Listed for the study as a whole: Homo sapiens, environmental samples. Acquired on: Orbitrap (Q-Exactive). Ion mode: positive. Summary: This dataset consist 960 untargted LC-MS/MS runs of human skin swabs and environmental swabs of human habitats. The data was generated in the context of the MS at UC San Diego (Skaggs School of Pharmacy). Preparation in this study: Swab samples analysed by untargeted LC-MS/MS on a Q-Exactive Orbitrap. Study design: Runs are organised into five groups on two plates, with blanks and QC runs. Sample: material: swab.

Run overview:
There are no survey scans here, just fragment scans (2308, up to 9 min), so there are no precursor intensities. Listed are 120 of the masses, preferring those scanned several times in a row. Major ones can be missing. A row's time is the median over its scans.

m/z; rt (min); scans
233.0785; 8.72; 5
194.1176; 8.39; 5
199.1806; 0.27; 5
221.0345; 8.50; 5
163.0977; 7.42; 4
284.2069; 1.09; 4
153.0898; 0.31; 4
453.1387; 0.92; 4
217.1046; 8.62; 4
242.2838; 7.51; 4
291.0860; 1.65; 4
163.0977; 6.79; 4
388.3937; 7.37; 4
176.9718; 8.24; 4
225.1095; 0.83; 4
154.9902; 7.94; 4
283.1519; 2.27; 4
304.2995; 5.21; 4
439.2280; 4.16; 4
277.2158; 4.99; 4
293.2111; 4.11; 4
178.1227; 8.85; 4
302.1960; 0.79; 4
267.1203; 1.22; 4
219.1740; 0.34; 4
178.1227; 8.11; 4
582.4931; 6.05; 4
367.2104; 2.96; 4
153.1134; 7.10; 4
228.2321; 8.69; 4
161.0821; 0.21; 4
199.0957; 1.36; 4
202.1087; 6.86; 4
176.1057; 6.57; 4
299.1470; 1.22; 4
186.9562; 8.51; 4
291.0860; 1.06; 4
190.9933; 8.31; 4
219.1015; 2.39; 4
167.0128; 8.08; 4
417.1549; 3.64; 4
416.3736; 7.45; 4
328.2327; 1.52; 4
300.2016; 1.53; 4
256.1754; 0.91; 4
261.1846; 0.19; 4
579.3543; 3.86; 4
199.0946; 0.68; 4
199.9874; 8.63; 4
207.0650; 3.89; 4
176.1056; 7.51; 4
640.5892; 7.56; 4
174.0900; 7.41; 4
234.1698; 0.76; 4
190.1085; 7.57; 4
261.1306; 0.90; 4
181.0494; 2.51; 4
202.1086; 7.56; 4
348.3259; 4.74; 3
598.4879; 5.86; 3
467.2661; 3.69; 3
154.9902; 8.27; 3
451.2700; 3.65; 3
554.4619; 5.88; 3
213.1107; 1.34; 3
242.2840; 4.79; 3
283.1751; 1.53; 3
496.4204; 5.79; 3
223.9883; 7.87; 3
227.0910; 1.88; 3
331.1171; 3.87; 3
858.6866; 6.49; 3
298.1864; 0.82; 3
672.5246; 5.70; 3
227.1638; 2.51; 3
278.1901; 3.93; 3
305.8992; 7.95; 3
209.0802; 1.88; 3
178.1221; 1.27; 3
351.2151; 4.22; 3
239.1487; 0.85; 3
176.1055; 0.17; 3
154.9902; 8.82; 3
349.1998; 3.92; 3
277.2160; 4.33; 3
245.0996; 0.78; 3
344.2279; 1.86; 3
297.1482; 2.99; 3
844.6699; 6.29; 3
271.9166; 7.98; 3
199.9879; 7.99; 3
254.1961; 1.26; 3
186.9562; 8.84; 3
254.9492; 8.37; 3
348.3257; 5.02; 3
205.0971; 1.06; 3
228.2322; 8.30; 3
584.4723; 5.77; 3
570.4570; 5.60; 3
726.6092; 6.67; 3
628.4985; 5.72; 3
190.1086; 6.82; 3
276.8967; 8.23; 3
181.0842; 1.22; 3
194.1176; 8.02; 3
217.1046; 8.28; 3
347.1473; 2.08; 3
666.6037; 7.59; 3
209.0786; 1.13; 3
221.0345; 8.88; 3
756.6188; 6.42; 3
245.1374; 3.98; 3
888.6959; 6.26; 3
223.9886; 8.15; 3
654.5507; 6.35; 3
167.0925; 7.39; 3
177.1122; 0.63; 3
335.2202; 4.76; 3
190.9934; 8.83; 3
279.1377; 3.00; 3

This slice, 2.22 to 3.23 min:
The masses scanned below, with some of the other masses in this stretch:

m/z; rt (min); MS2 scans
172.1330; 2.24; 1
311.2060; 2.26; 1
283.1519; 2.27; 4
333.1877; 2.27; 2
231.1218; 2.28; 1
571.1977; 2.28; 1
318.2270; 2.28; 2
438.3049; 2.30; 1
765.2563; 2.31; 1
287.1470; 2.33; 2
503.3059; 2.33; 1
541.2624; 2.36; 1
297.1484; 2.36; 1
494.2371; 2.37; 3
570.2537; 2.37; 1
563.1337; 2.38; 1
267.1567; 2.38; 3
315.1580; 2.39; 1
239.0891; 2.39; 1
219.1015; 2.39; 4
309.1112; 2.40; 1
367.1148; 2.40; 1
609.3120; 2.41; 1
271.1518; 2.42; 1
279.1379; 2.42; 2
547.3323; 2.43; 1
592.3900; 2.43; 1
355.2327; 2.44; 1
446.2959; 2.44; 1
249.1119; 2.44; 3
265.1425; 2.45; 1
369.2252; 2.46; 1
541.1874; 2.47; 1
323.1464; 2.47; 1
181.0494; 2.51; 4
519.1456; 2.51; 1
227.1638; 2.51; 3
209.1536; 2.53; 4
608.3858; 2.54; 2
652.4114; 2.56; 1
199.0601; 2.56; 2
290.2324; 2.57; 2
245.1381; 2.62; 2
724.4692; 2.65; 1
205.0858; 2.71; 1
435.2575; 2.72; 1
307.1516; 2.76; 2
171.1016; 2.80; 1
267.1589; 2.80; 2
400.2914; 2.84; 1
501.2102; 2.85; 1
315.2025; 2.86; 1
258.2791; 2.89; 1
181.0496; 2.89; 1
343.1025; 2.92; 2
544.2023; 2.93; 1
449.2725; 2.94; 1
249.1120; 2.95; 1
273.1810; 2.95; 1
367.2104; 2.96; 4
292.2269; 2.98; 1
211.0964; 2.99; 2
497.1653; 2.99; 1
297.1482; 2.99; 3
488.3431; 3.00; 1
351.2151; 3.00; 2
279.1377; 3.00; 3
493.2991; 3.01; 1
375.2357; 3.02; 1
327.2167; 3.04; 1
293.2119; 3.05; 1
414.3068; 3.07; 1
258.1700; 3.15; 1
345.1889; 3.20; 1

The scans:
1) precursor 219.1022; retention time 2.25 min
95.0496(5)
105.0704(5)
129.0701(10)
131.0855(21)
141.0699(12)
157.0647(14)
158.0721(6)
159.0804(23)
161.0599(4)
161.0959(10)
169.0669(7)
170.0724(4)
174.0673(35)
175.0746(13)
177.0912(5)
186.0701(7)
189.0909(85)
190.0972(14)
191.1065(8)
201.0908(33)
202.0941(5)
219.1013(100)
The ion is C13H15O3+. (p = 1.00).
Fragment ions:
- 219.1013 C13H15O3+ precursor
- 201.0908 C13H13O2+ (H2O lost)
- 191.1065 C12H15O2+ (CO lost)
- 189.0909 C12H13O2+ (CH2O lost)
- 177.0912 C11H13O2+ (C2H2O lost)
- 175.0746 C11H11O2+ (C2H4O lost)
- 174.0673 C11H10O2+•
- 161.0959 C11H13O+ (C2H2O2 lost)
- 161.0599 C10H9O2+ (C3H6O lost)
- 159.0804 C11H11O+ (C2H4O2 lost)
- 157.0647 C11H9O+ (C2H6O2 lost)
- 141.0699 C11H9+ (C2H6O3 lost)
- 131.0855 C10H11+ (C3H4O3 lost)
- 129.0701 C10H9+ (C3H6O3 lost)
- 105.0704 C8H9+
- 95.0496 C6H7O+

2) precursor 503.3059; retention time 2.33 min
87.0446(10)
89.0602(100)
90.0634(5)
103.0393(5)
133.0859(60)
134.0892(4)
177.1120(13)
Level 2: undecaethylene glycol | C22H46O12 | [M+H]+ | OCCOCCOCCOCCOCCOCCOCCOCCOCCOCCOCCO.
Fragment ions:
- 177.1120 C8H17O4+
- 89.0602 C4H9O2+
- 87.0446 C4H7O2+

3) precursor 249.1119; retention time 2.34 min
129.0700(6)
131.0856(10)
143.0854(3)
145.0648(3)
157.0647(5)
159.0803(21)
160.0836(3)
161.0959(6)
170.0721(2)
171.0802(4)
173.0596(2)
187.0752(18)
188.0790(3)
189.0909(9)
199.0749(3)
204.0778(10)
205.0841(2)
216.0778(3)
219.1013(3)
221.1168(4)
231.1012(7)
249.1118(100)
The ion is C14H17O4+. (p = 1.00).
Fragment ions:
- 249.1118 C14H17O4+ precursor
- 231.1012 C14H15O3+ (H2O lost)
- 221.1168 C13H17O3+ (CO lost)
- 219.1013 C13H15O3+ (CH2O lost)
- 216.0778 C13H12O3+•
- 204.0778 C12H12O3+•
- 199.0749 C13H11O2+
- 189.0909 C12H13O2+ (C2H4O2 lost)
- 187.0752 C12H11O2+ (C2H6O2 lost)
- 173.0596 C11H9O2+ (C3H8O2 lost)
- 171.0802 C12H11O+ (C2H6O3 lost)
- 170.0721 C12H10O+•
- 161.0959 C11H13O+ (C3H4O3 lost)
- 159.0803 C11H11O+ (C3H6O3 lost)
- 157.0647 C11H9O+ (C3H8O3 lost)
- 145.0648 C10H9O+
- 143.0854 C11H11+
- 131.0856 C10H11+
- 129.0700 C10H9+

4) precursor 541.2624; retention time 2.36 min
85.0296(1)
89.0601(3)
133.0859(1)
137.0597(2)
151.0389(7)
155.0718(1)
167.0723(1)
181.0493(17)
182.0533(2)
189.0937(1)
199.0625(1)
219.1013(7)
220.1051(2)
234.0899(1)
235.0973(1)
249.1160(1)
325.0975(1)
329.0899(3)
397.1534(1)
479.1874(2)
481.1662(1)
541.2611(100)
Comes out with scan 2, and together they fit one molecule, C22H46O12, as [M+H]+ there and [M+K]+ here. [M+K]+ of C22H46O12, probably undecaethylene glycol, OCCOCCOCCOCCOCCOCCOCCOCCOCCOCCOCCO. Another ion of the same compound would help confirm this. (p = 0.82).
Fragment ions:
- 541.2611 C22H46KO12+ precursor
- 479.1874 C19H36KO11+
- 235.0973 C13H15O4+
- 219.1013 C13H15O3+
- 181.0493 C9H9O4+
- 151.0389 C8H7O3+
- 137.0597 C8H9O2+
- 89.0601 C4H9O2+

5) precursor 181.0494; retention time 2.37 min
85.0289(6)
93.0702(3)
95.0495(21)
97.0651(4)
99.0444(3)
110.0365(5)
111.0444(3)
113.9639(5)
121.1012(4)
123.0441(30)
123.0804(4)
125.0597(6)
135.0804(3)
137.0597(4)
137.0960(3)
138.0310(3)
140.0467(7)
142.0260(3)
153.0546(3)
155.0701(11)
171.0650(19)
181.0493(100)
The ion is C9H9O4+. Possibly formed in the source. (p = 1.00).
Fragment ions:
- 181.0493 C9H9O4+ precursor
- 153.0546 C8H9O3+ (CO lost)
- 140.0467 C7H8O3+•
- 137.0597 C8H9O2+ (CO2 lost)
- 125.0597 C7H9O2+ (C2O2 lost)
- 123.0441 C7H7O2+ (C2H2O2 lost)
- 111.0444 C6H7O2+ (C3H2O2 lost)
- 110.0365 C6H6O2+•
- 99.0444 C5H7O2+ (C4H2O2 lost)
- 97.0651 C6H9O+ (C3O3 lost)
- 95.0495 C6H7O+ (C3H2O3 lost)
- 93.0702 C7H9+ (C2O4 lost)
- 85.0289 C4H5O2+ (C5H4O2 lost)

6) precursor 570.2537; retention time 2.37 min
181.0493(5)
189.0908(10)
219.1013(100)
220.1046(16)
[M+NH4]+ of C27H36O12; a weak lead is 5'-Methoxyisolariciresinol 3alpha-O-beta-glucopyranoside, COc1cc2c(cc1O)C(c1cc(OC)c(O)c(OC)c1)C(COC1OC(CO)C(O)C(O)C1O)C(CO)C2 or something close to it. (p = 0.53).
Fragment ions:
- 219.1013 C13H15O3+
- 189.0908 C12H13O2+
- 181.0493 C9H9O4+
Candidates for C27H36O12 [M+NH4]+, with the chance of each:
- 5'-Methoxyisolariciresinol 3alpha-O-beta-glucopyranoside, COc1cc2c(cc1O)C(c1cc(OC)c(O)c(OC)c1)C(COC1OC(CO)C(O)C(O)C1O)C(CO)C2 (0.18)
- Lyoniside, COc1cc(C2c3c(cc(OC)c(O)c3OC)CC(CO)C2COC2OCC(O)C(O)C2O)cc(OC)c1O (0.13)
- something else (0.69)

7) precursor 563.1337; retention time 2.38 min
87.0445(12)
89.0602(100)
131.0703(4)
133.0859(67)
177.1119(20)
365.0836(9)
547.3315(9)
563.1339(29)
[M+Na]+ of C24H28O14; a weak lead is COc1cc(C(=O)OCC2OC(Oc3c(OC)cc(C(=O)O)cc3OC)C(O)C(O)C2O)cc(OC)c1O or something close to it. (p = 0.52).
Fragment ions:
- 563.1339 C24H28NaO14+ precursor
- 365.0836 C15H18NaO9+
- 177.1119 C8H17O4+
- 131.0703 C6H11O3+
- 89.0602 C4H9O2+
- 87.0445 C4H7O2+
Candidates for C24H28O14 [M+Na]+, with the chance of each:
- COc1cc(C(=O)OCC2OC(Oc3c(OC)cc(C(=O)O)cc3OC)C(O)C(O)C2O)cc(OC)c1O (0.41)
- COc1cc(C(=O)OCC2OC(OC(=O)c3cc(OC)c(O)c(OC)c3)C(O)C(O)C2O)cc(OC)c1O (0.12)
- something else (0.47)

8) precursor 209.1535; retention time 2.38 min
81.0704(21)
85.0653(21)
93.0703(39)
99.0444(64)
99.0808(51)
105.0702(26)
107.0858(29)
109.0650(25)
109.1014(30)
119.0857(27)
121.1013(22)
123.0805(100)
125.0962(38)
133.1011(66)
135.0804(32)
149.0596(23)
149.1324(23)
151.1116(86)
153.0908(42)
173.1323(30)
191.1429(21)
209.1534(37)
The ion is C13H21O2+. (p = 1.00).
Fragment ions:
- 209.1534 C13H21O2+ precursor
- 191.1429 C13H19O+ (H2O lost)
- 173.1323 C13H17+ (2 H2O lost)
- 153.0908 C9H13O2+ (C4H8 lost)
- 151.1116 C10H15O+ (C3H6O lost)
- 149.1324 C11H17+ (C2H4O2 lost)
- 135.0804 C9H11O+ (C4H10O lost)
- 125.0962 C8H13O+ (C5H8O lost)
- 123.0805 C8H11O+ (C5H10O lost)
- 121.1013 C9H13+ (C4H8O2 lost)
- 119.0857 C9H11+ (C4H10O2 lost)
- 109.1014 C8H13+
- 109.0650 C7H9O+
- 107.0858 C8H11+
- 105.0702 C8H9+
- 99.0808 C6H11O+
- 99.0444 C5H7O2+
- 93.0703 C7H9+
- 85.0653 C5H9O+
- 81.0704 C6H9+

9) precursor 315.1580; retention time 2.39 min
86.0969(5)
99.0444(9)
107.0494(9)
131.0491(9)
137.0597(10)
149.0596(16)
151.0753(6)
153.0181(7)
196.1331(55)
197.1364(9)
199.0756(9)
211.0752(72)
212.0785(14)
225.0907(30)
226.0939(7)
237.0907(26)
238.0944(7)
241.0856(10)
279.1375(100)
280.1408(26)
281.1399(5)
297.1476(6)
C19H23O4+; most likely C19H22O4 as [M+H]+. No structure assigned. (p = 0.82).
Fragment ions:
- 297.1476 C19H21O3+ (H2O lost)
- 279.1375 C19H19O2+ (2 H2O lost)
- 241.0856 C15H13O3+ (C4H10O lost)
- 237.0907 C16H13O2+
- 225.0907 C15H13O2+ (C4H10O2 lost)
- 211.0752 C14H11O2+
- 199.0756 C13H11O2+
- 153.0181 C7H5O4+
- 151.0753 C9H11O2+
- 149.0596 C9H9O2+
- 137.0597 C8H9O2+
- 131.0491 C9H7O+
- 107.0494 C7H7O+
- 99.0444 C5H7O2+
Candidates for C19H22O4 [M+H]+, with the chance of each:
- Oc1ccc2cc1Oc1ccc(cc1)CCC(O)CC(O)CC2 (0.11)
- something else (0.89)

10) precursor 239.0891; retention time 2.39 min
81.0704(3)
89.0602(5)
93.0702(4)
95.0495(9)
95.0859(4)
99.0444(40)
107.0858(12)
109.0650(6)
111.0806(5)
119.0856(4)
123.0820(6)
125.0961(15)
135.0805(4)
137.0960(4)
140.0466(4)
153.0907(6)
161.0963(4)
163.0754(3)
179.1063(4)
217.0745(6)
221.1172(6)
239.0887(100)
C10H16NaO5+; most likely C10H16O5 as [M+Na]+. No structure assigned. (p = 0.85).
Fragment ions:
- 239.0887 C10H16NaO5+ precursor
- 163.0754 C10H11O2+
- 153.0907 C9H13O2+ (CH3NaO3 lost)
- 140.0466 C7H8O3+•
- 137.0960 C9H13O+
- 135.0805 C9H11O+
- 125.0961 C8H13O+
- 119.0856 C9H11+
- 111.0806 C7H11O+
- 109.0650 C7H9O+
- 107.0858 C8H11+
- 99.0444 C5H7O2+
- 95.0859 C7H11+
- 95.0495 C6H7O+
- 93.0702 C7H9+
- 89.0602 C4H9O2+
- 81.0704 C6H9+

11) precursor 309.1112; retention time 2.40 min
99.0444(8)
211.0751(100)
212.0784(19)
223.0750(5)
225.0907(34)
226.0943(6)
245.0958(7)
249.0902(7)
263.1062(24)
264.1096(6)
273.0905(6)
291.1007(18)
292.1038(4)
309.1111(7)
Best ion formula, uncertain: C19H17O4+. (p = 0.58).
Fragment ions:
- 309.1111 C19H17O4+ precursor
- 291.1007 C19H15O3+ (H2O lost)
- 273.0905 C19H13O2+ (2 H2O lost)
- 263.1062 C18H15O2+ (CH2O2 lost)
- 249.0902 C17H13O2+ (C2H4O2 lost)
- 245.0958 C18H13O+ (CH2O2 + H2O lost)
- 225.0907 C15H13O2+ (C4H4O2 lost)
- 223.0750 C15H11O2+ (C4H6O2 lost)
- 211.0751 C14H11O2+ (C5H6O2 lost)
- 99.0444 C5H7O2+
Candidates for C19H16O4 [M+H]+, with the chance of each:
- O=C1C=Cc2ccc(O)c(c2)-c2cc(ccc2O)CCC(=O)C1 (in silico) (0.07)
- O=C1C=CC(=O)Cc2ccc(O)c(c2)-c2cc(ccc2O)CC1 (in silico) (0.04)
- something else (0.89)

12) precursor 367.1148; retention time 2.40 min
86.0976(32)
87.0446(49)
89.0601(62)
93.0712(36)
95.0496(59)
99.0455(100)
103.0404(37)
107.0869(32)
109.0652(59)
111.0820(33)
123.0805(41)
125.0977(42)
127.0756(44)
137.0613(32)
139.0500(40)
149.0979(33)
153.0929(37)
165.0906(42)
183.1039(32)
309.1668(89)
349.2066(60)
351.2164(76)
Small ions: 139.0500 C6H7N2O2+, 127.0756 C7H11O2+, 123.0805 C8H11O+, 109.0652 C7H9O+, 95.0496 C6H7O+, 89.0601 C4H9O2+, 87.0446 C4H7O2+.

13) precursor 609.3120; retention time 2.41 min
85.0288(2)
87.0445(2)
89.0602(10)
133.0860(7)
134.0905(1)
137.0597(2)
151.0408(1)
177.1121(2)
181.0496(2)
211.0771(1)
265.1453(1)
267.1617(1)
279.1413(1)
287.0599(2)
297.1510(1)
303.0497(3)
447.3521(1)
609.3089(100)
Best ion formula, uncertain: C26H50NaO14+. Another ion of the same compound would help confirm this. (p = 0.61).
Fragment ions:
- 609.3089 C26H50NaO14+ precursor
- 287.0599 C8H15O11+
- 181.0496 C9H9O4+
- 177.1121 C8H17O4+
- 137.0597 C8H9O2+
- 89.0602 C4H9O2+
- 87.0445 C4H7O2+
- 85.0288 C4H5O2+

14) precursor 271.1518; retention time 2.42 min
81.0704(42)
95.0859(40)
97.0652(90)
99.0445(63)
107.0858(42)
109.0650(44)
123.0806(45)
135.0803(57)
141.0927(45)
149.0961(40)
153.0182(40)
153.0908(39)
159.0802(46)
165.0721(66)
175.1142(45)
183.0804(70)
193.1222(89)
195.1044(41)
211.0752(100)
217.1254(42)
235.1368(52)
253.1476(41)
Small ions: 107.0858 C8H11+, 95.0859 C7H11+, 81.0704 C6H9+.

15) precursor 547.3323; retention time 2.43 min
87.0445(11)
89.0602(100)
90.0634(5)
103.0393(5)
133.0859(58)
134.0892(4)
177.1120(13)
[M+H]+ of C24H50O13, probably dodecaethylene glycol, OCCOCCOCCOCCOCCOCCOCCOCCOCCOCCOCCOCCO. (p = 0.84). Likely class: Organooxygen compounds.
Fragment ions:
- 177.1120 C8H17O4+
- 103.0393 C4H7O3+
- 89.0602 C4H9O2+
- 87.0445 C4H7O2+
Candidates for C24H50O13 [M+H]+, with the chance of each:
- dodecaethylene glycol, OCCOCCOCCOCCOCCOCCOCCOCCOCCOCCOCCOCCO (0.84)
- something else (0.16)

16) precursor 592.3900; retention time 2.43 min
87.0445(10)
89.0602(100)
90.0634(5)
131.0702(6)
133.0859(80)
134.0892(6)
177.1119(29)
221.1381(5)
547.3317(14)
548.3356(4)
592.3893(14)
C26H58NO13+; most likely C26H54O13 as [M+NH4]+. No structure assigned. (p = 0.77).
Fragment ions:
- 592.3893 C26H58NO13+ precursor
- 547.3317 C24H51O13+ (C2H7N lost)
- 221.1381 C10H21O5+
- 177.1119 C8H17O4+
- 131.0702 C6H11O3+
- 89.0602 C4H9O2+
- 87.0445 C4H7O2+
Candidates for C26H54O13 [M+NH4]+, with the chance of each:
- CCOCCOCCOCCOCCOCCOCCOCCOCCOCCOCCOCCOCCO (0.43)
- OCCOCCOCCOCCOCCOCCCCOCCOCCOCCOCCOCCOCCO (0.05)
- something else (0.52)

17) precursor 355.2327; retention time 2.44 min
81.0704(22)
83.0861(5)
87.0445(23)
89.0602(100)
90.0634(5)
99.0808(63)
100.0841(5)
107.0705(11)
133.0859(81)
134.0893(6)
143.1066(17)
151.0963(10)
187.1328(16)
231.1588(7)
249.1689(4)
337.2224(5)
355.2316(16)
C16H35O8+; most likely C16H34O8 as [M+H]+. No structure assigned. (p = 0.99).
Fragment ions:
- 355.2316 C16H35O8+ precursor
- 337.2224 C16H33O7+ (H2O lost)
- 249.1689 C12H25O5+
- 187.1328 C10H19O3+
- 151.0963 C6H15O4+
- 143.1066 C8H15O2+
- 107.0705 C4H11O3+
- 99.0808 C6H11O+
- 89.0602 C4H9O2+
- 87.0445 C4H7O2+
- 83.0861 C6H11+
- 81.0704 C6H9+
Candidates for C16H34O8 [M+H]+, with the chance of each:
- CCC(CO)(COCCOCCO)COCCOCCOCCO (in silico) (0.15)
- something else (0.85)

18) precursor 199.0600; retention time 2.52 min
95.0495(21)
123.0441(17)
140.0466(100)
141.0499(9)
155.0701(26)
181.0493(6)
C9H10O5, seen as [M+H]+. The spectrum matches Syringic acid, COc1cc(C(=O)O)cc(OC)c1O (MSI level 2).
Fragment ions:
- 181.0493 C9H9O4+ (H2O lost)
- 155.0701 C8H11O3+ (CO2 lost)
- 140.0466 C7H8O3+•
- 123.0441 C7H7O2+ (C2H4O3 lost)
- 95.0495 C6H7O+

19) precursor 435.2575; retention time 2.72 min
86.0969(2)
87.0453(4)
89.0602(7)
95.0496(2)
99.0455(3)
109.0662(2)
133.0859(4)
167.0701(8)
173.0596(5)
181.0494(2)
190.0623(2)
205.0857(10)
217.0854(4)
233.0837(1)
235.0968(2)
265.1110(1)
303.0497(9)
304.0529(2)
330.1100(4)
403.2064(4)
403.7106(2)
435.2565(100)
Small ions: 95.0496 C6H7O+, 89.0602 C4H9O2+, 86.0969 C5H12N+.

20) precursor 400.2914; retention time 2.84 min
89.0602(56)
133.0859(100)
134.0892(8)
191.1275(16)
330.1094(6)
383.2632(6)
C18H42NO8+; most likely C18H38O8 as [M+NH4]+. No structure assigned. (p = 0.96).
Fragment ions:
- 383.2632 C18H39O8+ (NH3 lost)
- 191.1275 C9H19O4+
- 89.0602 C4H9O2+
Candidates for C18H38O8 [M+NH4]+, with the chance of each:
- CC(O)COC(C)COC(C)COC(C)COCCOCCOCCO (in silico) (0.07)
- CC(CO)OCC(C)OCC(C)OCC(C)OCCOCCOCCO (in silico) (0.06)
- something else (0.87)

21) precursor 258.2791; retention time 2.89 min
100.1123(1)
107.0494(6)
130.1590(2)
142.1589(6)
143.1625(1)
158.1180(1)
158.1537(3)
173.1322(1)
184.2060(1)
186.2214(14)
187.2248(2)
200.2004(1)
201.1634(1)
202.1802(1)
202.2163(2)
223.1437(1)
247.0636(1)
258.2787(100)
The ion is C16H36NO+. (p = 1.00).
Fragment ions:
- 258.2787 C16H36NO+ precursor
- 202.2163 C12H28NO+ (C4H8 lost)
- 200.2004 C12H26NO+ (C4H10 lost)
- 186.2214 C12H28N+ (C4H8O lost)
- 184.2060 C12H26N+ (C4H10O lost)
- 158.1537 C9H20NO+
- 142.1589 C9H20N+
- 130.1590 C8H20N+
- 100.1123 C6H14N+

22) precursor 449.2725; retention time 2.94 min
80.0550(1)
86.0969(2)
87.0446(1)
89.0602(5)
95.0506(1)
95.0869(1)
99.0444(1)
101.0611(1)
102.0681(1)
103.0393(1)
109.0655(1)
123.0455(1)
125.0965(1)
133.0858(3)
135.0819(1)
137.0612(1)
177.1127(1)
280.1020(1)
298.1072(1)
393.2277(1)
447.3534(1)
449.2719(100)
Small ions: 125.0965 C8H13O+, 109.0655 C7H9O+, 103.0393 C4H7O3+, 99.0444 C5H7O2+, 89.0602 C4H9O2+, 87.0446 C4H7O2+, 86.0969 C5H12N+.

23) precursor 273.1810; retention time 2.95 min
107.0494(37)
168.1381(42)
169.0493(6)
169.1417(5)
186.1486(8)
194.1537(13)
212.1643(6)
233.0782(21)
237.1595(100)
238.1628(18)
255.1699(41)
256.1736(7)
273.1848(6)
Best ion formula, uncertain: C13H25N2O4+. (p = 0.62).
Fragment ions:
- 255.1699 C13H23N2O3+ (H2O lost)
- 237.1595 C13H21N2O2+ (2 H2O lost)
- 212.1643 C12H22NO2+ (CH3NO2 lost)
- 194.1537 C12H20NO+ (CH5NO3 lost)
- 186.1486 C10H20NO2+ (C3H5NO2 lost)
- 168.1381 C10H18NO+
- 107.0494 C7H7O+

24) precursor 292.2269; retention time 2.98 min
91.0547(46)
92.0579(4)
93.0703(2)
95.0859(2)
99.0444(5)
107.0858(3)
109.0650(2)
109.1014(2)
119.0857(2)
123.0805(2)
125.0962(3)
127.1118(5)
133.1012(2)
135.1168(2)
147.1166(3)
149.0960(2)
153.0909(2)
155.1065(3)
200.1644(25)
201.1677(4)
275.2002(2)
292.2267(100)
The ion is C18H30NO2+. (p = 1.00).
Fragment ions:
- 292.2267 C18H30NO2+ precursor
- 275.2002 C18H27O2+ (NH3 lost)
- 200.1644 C11H22NO2+ (C7H8 lost)
- 155.1065 C9H15O2+
- 153.0909 C9H13O2+
- 149.0960 C10H13O+
- 147.1166 C11H15+
- 135.1168 C10H15+
- 127.1118 C8H15O+
- 125.0962 C8H13O+
- 123.0805 C8H11O+
- 119.0857 C9H11+
- 109.1014 C8H13+
- 109.0650 C7H9O+
- 107.0858 C8H11+
- 99.0444 C5H7O2+
- 95.0859 C7H11+
- 93.0703 C7H9+
- 91.0547 C7H7+

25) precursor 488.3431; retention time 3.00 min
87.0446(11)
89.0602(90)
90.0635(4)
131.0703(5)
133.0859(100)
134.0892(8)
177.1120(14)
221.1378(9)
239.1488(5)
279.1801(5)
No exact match. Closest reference: undecaethylene glycol, OCCOCCOCCOCCOCCOCCOCCOCCOCCOCCOCCO ([M+NH4]+ 520.3328), shifted by -31.9898 (-O2). That gives C22H46O10 ([M+NH4]+). Suggests two oxygens fewer. The link is tentative.
Fragment ions:
- 239.1488 C10H23O6+
- 221.1378 C10H21O5+
- 177.1120 C8H17O4+
- 131.0703 C6H11O3+
- 89.0602 C4H9O2+
- 87.0446 C4H7O2+

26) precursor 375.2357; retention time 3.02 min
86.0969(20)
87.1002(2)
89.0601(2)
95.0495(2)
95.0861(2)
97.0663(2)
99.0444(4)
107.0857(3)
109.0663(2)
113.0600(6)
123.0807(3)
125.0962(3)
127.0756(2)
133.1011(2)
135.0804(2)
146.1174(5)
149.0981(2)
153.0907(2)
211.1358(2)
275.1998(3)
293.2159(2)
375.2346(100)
Small ions: 127.0756 C7H11O2+, 125.0962 C8H13O+, 123.0807 C8H11O+, 113.0600 C6H9O2+, 107.0857 C8H11+, 99.0444 C5H7O2+, 95.0861 C7H11+, 95.0495 C6H7O+, 89.0601 C4H9O2+, 86.0969 C5H12N+.

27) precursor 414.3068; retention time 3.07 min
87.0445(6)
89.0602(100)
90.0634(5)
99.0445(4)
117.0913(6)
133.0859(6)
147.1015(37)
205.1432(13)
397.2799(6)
C19H44NO8+; most likely C19H40O8 as [M+NH4]+. No structure assigned. (p = 0.93).
Fragment ions:
- 397.2799 C19H41O8+ (NH3 lost)
- 205.1432 C10H21O4+
- 147.1015 C7H15O3+
- 117.0913 C6H13O2+
- 99.0445 C5H7O2+
- 89.0602 C4H9O2+
- 87.0445 C4H7O2+

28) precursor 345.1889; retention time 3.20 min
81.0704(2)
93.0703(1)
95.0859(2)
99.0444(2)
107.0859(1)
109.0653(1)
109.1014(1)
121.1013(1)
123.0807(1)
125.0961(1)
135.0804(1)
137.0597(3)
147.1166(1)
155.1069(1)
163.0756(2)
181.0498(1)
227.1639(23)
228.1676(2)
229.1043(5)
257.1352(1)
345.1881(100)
Small ions: 125.0961 C8H13O+, 107.0859 C8H11+, 99.0444 C5H7O2+, 95.0859 C7H11+, 81.0704 C6H9+. Ranked ion formulas (unconfirmed): C17H29O7+, score 0.13.

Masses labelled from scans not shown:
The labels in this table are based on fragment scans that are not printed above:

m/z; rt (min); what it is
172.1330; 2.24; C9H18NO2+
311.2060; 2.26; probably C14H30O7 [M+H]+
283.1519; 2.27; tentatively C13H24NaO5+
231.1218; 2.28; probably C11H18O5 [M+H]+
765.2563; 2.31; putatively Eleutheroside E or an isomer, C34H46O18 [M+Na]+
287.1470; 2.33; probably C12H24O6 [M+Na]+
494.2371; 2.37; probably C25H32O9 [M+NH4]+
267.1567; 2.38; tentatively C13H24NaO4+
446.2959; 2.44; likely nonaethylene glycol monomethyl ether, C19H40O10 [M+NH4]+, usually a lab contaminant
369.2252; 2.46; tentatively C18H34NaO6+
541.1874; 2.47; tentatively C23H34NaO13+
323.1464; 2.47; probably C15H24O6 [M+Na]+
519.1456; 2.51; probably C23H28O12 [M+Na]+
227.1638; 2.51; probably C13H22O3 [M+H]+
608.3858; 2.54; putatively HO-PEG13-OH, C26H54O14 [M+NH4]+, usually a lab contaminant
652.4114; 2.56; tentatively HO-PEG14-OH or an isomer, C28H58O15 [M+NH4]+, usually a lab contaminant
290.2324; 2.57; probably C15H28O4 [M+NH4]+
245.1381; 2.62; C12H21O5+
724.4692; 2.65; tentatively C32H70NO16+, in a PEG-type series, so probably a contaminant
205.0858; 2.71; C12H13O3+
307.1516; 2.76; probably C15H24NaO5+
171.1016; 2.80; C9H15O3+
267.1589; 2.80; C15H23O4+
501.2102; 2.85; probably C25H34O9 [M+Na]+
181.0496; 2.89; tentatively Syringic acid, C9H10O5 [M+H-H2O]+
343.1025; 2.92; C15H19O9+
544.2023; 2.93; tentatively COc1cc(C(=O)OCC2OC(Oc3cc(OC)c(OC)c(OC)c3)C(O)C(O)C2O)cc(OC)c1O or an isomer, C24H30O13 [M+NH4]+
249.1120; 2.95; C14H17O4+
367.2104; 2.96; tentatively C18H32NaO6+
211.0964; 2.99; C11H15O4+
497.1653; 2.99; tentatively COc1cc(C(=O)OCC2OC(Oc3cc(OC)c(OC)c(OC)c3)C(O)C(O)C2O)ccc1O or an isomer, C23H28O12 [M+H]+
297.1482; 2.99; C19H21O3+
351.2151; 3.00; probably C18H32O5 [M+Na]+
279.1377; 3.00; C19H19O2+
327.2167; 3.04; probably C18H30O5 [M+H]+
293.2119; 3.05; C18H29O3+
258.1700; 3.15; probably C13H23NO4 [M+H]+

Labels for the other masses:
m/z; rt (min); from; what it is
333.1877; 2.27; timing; probably [M+Na]+ of the molecule that gives 311.2060 (C14H30O7)
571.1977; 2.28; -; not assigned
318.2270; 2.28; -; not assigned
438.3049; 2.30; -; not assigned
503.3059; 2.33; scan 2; putatively undecaethylene glycol, C22H46O12 [M+H]+, usually a lab contaminant
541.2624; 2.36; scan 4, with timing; probably [M+K]+ of the molecule that gives 503.3059 (putatively undecaethylene glycol), usually a lab contaminant
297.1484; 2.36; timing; probably [M+H-H2O]+ of the molecule that gives 315.1580 (C19H22O4)
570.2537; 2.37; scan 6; tentatively 5'-Methoxyisolariciresinol 3alpha-O-beta-glucopyranoside or an isomer, C27H36O12 [M+NH4]+
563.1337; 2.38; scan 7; tentatively COc1cc(C(=O)OCC2OC(Oc3c(OC)cc(C(=O)O)cc3OC)C(O)C(O)C2O)cc(OC)c1O or an isomer, C24H28O14 [M+Na]+
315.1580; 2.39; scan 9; probably C19H22O4 [M+H]+
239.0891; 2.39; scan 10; probably C10H16O5 [M+Na]+
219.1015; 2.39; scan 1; C13H15O3+
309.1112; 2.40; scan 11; tentatively C19H17O4+
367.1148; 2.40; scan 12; not assigned
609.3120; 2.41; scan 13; tentatively C26H50NaO14+
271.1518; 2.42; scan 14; not assigned
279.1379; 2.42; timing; probably [M+H-2H2O]+ of the molecule that gives 315.1580 (C19H22O4)
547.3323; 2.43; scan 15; likely dodecaethylene glycol, C24H50O13 [M+H]+, usually a lab contaminant
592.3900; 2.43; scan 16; probably C26H54O13 [M+NH4]+, in a PEG-type series, so probably a contaminant
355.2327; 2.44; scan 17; probably C16H34O8 [M+H]+
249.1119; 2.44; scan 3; C14H17O4+
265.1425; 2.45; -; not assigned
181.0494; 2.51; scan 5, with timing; probably [M+H-H2O]+ of the molecule that gives 199.0601 (putatively Syringic acid)
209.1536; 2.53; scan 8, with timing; probably [M+H-H2O]+ of the molecule that gives 227.1638 (C13H22O3)
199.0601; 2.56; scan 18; putatively Syringic acid, C9H10O5 [M+H]+
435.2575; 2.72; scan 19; not assigned
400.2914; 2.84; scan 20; probably C18H38O8 [M+NH4]+
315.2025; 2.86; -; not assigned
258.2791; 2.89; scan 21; C16H36NO+
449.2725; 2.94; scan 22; not assigned
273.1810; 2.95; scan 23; tentatively C13H25N2O4+
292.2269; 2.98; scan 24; C18H30NO2+
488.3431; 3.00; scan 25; probably C22H46O10 [M+NH4]+
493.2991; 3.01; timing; probably [M+Na]+ of the molecule that gives 488.3431 (C22H46O10)
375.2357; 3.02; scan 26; not assigned
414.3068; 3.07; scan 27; probably C19H40O8 [M+NH4]+
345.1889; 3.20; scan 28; not assigned

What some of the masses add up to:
- At 2.26 min, 2 masses probably come from one molecule, C14H30O7: 311.2060 [M+H]+ and 333.1877 [M+Na]+.
- At 2.33 min, 2 masses probably come from one molecule, putatively undecaethylene glycol (C22H46O12), usually a lab contaminant: 503.3059 [M+H]+ and 541.2624 [M+K]+.
- At 2.39 min, 3 masses probably come from one molecule, C19H22O4: 315.1580 [M+H]+, 297.1484 [M+H-H2O]+ and 279.1379 [M+H-2H2O]+.
- At 2.51 min, 2 masses probably come from one molecule, C13H22O3: 227.1638 [M+H]+ and 209.1536 [M+H-H2O]+.
- At 2.56 min, 2 masses probably come from one molecule, putatively Syringic acid (C9H10O5): 199.0601 [M+H]+ and 181.0494 [M+H-H2O]+.
- At 3.00 min, 2 masses probably come from one molecule, C22H46O10: 488.3431 [M+NH4]+ and 493.2991 [M+Na]+.